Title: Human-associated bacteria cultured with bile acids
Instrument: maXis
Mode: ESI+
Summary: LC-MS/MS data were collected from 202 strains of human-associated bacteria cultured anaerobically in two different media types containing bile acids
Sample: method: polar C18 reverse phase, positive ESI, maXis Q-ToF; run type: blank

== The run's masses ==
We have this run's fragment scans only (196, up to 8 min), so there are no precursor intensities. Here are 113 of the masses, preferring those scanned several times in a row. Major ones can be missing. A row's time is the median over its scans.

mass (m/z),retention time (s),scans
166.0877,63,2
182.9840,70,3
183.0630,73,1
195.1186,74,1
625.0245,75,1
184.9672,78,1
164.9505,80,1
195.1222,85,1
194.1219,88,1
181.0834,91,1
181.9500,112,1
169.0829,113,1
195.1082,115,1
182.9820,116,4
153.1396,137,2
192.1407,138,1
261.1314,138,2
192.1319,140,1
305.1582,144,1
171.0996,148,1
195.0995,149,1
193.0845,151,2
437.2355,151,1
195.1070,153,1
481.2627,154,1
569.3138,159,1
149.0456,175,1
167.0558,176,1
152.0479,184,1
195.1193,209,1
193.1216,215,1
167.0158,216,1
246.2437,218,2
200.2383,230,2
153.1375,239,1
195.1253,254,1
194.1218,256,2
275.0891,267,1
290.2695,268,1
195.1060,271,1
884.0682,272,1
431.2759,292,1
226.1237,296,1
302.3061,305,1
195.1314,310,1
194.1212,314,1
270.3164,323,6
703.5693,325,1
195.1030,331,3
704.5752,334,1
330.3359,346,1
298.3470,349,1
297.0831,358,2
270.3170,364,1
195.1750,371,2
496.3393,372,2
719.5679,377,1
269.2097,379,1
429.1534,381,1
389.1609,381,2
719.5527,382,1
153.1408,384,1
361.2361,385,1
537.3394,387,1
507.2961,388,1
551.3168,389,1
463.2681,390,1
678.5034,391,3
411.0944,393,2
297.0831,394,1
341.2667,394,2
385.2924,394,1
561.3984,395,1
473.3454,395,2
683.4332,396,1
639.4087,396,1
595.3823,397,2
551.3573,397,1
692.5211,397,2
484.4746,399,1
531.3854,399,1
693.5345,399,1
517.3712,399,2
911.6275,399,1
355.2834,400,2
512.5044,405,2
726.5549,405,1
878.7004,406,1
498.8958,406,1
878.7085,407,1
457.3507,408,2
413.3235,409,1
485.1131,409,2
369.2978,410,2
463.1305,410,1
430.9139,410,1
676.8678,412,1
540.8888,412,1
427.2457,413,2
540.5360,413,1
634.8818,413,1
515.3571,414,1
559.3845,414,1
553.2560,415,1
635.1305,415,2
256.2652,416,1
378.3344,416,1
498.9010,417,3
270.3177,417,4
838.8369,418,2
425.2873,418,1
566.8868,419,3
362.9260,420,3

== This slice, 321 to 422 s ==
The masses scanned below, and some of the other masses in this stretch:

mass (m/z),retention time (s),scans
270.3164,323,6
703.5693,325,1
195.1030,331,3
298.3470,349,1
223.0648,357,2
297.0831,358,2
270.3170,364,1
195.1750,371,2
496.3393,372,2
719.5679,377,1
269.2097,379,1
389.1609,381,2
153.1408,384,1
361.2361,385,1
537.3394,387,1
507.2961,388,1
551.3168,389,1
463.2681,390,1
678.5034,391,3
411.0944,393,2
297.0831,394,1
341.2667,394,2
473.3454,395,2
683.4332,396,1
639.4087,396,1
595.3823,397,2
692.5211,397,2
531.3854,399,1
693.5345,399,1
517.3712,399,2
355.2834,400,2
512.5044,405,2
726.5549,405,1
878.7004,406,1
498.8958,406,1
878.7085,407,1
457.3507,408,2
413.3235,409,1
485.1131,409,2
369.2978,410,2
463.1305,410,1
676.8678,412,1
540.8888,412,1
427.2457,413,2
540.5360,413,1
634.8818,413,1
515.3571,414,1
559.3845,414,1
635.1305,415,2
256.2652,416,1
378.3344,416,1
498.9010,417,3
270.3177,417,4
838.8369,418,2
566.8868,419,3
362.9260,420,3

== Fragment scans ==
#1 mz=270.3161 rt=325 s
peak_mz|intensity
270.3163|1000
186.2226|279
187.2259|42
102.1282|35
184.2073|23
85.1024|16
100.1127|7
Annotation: Ion formula C18H40N+; adduct and structure open. Class: Organonitrogen compounds.
Annotated peaks:
102.1282 C6H16N+
186.2226 C12H28N+
270.3163 precursor

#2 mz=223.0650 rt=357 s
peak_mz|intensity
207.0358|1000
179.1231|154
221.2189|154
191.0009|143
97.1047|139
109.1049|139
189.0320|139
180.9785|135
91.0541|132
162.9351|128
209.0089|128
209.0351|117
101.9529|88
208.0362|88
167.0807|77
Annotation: Likely siloxane background ion. A better scan would help confirm this.

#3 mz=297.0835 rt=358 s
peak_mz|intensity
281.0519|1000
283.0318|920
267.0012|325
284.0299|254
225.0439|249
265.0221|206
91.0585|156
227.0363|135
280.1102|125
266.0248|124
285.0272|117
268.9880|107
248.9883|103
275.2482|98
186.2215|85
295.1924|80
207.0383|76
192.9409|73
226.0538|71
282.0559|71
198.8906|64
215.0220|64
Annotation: Likely siloxane background ion. A better scan would help confirm this.

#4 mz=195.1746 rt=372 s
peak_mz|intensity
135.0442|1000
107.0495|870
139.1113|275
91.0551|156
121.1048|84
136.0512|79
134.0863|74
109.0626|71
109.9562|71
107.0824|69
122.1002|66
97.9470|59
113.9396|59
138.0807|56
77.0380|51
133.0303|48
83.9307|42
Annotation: Likely formula C13H22O ([M+H]+, ion C13H23O+).

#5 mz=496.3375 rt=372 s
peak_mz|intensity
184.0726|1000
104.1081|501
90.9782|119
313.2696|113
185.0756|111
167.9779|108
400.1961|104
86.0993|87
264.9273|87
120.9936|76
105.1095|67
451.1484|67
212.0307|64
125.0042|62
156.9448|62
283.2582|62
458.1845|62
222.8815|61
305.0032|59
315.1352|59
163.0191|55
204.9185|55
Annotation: Fragments are those of a lysophosphatidylcholine. Mass fits LPC 16:0, C24H50NO7P, as [M+H]+.
Annotated peaks:
184.0726 C5H15NO4P+
212.0307 C5H11NO6P+

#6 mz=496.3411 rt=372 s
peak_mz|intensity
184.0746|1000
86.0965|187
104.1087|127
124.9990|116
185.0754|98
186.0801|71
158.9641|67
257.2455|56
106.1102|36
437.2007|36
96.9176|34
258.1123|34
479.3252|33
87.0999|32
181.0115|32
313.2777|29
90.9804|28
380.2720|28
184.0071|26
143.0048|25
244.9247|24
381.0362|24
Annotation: Ion formula C24H51NO7P+; adduct and structure open. Class: Glycerophospholipids.
Annotated peaks:
86.0965 C5H12N+
124.9990 C2H6O4P+
184.0746 C12H10NO+

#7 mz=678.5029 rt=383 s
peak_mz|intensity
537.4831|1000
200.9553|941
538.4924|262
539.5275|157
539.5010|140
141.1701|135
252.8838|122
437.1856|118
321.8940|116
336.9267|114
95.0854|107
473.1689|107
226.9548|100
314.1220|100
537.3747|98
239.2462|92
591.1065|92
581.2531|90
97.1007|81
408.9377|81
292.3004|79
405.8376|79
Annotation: Ion formula probably C36H73NO8P+. A better scan would help confirm this.

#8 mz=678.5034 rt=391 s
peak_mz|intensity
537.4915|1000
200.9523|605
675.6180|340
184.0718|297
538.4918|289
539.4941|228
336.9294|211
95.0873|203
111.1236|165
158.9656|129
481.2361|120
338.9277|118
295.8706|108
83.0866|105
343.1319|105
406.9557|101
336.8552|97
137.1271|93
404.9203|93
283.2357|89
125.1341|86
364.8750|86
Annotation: Ion formula C36H73NO8P+; adduct and structure open. A better scan would help confirm this. Some main peaks are unassigned, so the spectrum may be mixed.

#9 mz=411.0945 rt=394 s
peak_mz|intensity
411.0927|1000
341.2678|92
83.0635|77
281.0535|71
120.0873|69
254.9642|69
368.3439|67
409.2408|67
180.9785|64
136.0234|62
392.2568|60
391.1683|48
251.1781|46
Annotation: Ion formula probably C20H15F3N2NaO3+. Another ion of the same compound would help confirm this.

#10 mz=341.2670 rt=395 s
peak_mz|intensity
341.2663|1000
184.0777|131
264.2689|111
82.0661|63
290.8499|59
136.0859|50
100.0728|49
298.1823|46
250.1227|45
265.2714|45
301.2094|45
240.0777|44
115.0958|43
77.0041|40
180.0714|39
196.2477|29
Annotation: Ion formula probably C20H37O4+. A better scan would help confirm this.

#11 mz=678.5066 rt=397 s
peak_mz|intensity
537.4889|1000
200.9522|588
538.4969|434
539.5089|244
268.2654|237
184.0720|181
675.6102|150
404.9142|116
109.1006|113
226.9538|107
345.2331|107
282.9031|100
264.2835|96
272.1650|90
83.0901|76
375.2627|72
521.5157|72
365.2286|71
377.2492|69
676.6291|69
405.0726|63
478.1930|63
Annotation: Ion formula C36H73NO8P+; adduct and structure open. Class: Glycerophospholipids.
Annotated peaks:
109.1006 C8H13+
272.1650 C17H22NO2+
537.4889 C34H65O4+

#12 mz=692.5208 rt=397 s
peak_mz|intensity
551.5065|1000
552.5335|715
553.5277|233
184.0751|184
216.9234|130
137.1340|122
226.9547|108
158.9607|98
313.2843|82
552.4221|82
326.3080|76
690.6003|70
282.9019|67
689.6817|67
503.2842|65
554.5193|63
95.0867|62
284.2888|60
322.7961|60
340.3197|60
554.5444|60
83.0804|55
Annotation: Ion formula C37H75NO8P+; adduct and structure open. Class: Glycerophospholipids.
Annotated peaks:
184.0751 C12H10NO+
340.3197 C21H42NO2+
551.5065 C35H67O4+
552.5335 C35H70NO3+

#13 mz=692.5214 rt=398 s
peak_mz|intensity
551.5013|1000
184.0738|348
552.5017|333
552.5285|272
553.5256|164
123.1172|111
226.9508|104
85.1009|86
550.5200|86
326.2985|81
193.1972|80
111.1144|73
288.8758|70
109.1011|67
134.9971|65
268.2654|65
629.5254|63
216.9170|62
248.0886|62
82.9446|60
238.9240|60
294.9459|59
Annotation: Ion formula C37H75NO8P+; adduct and structure open. Class: Glycerophospholipids.
Annotated peaks:
85.1009 C6H13+
109.1011 C8H13+
123.1172 C9H15+
184.0738 C5H15NO4P+
248.0886 C6H19NO7P+
550.5200 C35H68NO3+
551.5013 C35H67O4+

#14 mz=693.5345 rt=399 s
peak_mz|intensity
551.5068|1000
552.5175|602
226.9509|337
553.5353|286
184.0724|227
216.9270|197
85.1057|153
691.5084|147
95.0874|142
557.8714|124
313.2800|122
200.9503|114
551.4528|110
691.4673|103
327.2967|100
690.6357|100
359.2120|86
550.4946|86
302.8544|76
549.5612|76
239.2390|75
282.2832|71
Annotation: Losses from the precursor: C2H8NO4P to 552.5175. Formula: undetermined. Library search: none.

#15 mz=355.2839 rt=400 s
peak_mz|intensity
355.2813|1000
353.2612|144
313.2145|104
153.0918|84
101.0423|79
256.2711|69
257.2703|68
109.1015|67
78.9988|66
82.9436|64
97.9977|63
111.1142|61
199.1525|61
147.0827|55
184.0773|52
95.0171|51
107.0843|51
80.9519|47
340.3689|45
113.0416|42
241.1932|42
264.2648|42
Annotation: Fragments with one fitting formula: 153.0918 C9H13O2+, 109.1015 C8H13+. Formula: undetermined. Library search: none.

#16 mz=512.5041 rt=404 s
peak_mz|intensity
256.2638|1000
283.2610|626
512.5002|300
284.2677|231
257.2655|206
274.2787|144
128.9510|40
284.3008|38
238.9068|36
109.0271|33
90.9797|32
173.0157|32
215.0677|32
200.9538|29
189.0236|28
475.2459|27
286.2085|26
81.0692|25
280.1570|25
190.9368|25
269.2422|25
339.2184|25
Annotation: Ion formula C32H66NO3+; adduct and structure open. A better scan would help confirm this.

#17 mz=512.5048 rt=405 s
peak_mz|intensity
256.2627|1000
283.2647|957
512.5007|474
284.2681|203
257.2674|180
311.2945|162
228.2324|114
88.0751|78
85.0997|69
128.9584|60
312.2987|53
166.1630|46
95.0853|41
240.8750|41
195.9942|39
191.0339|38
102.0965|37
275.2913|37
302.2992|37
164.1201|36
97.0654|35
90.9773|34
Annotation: Ion formula C32H66NO3+; adduct and structure open.
Annotated peaks:
88.0751 C4H10NO+
95.0853 C7H11+
228.2324 C14H30NO+
256.2627 C16H34NO+
283.2647 C18H35O2+
311.2945 C20H39O2+
512.5007 precursor

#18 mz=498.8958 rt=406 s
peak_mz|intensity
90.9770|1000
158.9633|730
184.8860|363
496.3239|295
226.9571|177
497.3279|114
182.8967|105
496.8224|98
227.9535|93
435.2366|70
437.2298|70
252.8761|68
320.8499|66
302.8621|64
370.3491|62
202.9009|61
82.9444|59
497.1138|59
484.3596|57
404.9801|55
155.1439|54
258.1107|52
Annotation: Likely inorganic or metal-containing ion.

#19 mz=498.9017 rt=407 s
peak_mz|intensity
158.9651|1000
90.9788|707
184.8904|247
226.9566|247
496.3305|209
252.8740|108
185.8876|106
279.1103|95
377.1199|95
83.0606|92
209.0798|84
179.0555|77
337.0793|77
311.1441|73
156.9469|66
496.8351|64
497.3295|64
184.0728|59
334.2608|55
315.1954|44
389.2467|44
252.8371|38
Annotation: Likely salt cluster ion.

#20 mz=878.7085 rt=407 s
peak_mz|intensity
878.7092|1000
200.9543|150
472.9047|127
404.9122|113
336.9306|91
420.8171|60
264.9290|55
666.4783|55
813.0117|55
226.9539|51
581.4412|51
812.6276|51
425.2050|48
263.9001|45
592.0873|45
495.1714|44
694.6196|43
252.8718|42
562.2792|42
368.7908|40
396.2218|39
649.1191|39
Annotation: Ion formula probably C49H98N3NaO6P+. Another ion of the same compound would help confirm this.

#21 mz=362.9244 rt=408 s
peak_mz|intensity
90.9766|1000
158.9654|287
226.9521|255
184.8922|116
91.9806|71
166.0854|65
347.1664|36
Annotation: Likely salt cluster ion.

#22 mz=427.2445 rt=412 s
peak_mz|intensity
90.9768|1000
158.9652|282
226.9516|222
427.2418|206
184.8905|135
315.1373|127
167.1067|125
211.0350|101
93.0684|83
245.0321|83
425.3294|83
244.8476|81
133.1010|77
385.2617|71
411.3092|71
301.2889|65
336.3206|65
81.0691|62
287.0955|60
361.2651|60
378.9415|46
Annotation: Ion formula probably C24H36NaO5+. A better scan would help confirm this. Some main peaks are unassigned, so the spectrum may be mixed.

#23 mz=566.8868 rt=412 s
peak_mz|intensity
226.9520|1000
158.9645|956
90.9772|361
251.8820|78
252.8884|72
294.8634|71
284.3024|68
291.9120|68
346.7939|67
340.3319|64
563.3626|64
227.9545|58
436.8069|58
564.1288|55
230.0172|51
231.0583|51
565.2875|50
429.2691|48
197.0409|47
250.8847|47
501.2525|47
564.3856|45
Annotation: Likely salt cluster ion.

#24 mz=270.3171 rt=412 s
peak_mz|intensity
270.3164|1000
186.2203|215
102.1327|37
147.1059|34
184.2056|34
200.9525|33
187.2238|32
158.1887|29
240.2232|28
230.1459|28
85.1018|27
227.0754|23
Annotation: Ion formula C18H40N+; adduct and structure open. A better scan would help confirm this.

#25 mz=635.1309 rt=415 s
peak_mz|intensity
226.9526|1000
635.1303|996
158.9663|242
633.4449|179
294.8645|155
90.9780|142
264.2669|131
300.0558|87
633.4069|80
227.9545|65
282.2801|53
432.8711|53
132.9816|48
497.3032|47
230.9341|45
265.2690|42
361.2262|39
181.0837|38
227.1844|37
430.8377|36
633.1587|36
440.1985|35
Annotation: Likely inorganic or metal-containing ion. A better scan would help confirm this.

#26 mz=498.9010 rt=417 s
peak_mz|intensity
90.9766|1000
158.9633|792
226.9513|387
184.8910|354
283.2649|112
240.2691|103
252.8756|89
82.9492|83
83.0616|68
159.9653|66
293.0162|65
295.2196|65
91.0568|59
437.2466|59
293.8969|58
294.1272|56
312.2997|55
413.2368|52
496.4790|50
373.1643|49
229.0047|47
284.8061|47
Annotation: Likely salt cluster ion.

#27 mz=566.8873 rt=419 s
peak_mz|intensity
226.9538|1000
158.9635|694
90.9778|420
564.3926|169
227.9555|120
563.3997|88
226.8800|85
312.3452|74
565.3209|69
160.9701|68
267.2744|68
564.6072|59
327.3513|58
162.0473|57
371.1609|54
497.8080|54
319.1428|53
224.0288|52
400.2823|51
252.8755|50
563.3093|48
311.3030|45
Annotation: Likely salt cluster ion. A better scan would help confirm this.

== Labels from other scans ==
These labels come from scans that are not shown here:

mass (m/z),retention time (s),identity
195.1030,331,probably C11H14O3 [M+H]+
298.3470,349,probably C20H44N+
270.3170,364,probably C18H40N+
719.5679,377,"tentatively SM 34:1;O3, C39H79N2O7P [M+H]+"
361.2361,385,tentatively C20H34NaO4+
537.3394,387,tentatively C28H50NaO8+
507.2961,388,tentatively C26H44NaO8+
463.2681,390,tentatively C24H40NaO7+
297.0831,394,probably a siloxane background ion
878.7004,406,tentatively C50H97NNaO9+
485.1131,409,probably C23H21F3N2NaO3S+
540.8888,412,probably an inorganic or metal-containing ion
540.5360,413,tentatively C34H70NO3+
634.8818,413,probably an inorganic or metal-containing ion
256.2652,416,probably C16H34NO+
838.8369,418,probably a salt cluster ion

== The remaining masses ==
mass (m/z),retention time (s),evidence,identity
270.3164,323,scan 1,C18H40N+
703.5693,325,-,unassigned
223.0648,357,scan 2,probably a siloxane background ion
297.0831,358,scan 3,probably a siloxane background ion
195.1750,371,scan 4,probably C13H22O [M+H]+
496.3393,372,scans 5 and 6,"LPC 16:0, C24H50NO7P [M+H]+"
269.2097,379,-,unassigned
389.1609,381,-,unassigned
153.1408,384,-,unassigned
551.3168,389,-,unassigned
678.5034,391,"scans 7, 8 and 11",tentatively C36H73NO8P+
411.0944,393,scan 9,tentatively C20H15F3N2NaO3+
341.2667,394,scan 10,tentatively C20H37O4+
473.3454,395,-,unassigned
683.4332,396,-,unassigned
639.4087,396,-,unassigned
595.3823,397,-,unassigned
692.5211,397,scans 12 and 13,C37H75NO8P+
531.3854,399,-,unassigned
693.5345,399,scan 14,unassigned
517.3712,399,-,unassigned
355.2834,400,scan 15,unassigned
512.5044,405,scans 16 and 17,probably C32H66NO3+
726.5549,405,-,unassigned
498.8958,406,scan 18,probably an inorganic or metal-containing ion
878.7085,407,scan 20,tentatively C49H98N3NaO6P+
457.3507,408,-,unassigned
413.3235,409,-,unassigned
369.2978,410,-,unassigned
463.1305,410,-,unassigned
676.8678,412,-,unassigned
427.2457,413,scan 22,tentatively C24H36NaO5+ (the spectrum may be mixed)
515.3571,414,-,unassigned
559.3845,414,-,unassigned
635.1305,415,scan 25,probably an inorganic or metal-containing ion
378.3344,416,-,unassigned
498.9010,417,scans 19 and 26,probably a salt cluster ion
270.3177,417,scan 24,probably C18H40N+
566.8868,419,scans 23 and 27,probably a salt cluster ion
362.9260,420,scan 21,probably a salt cluster ion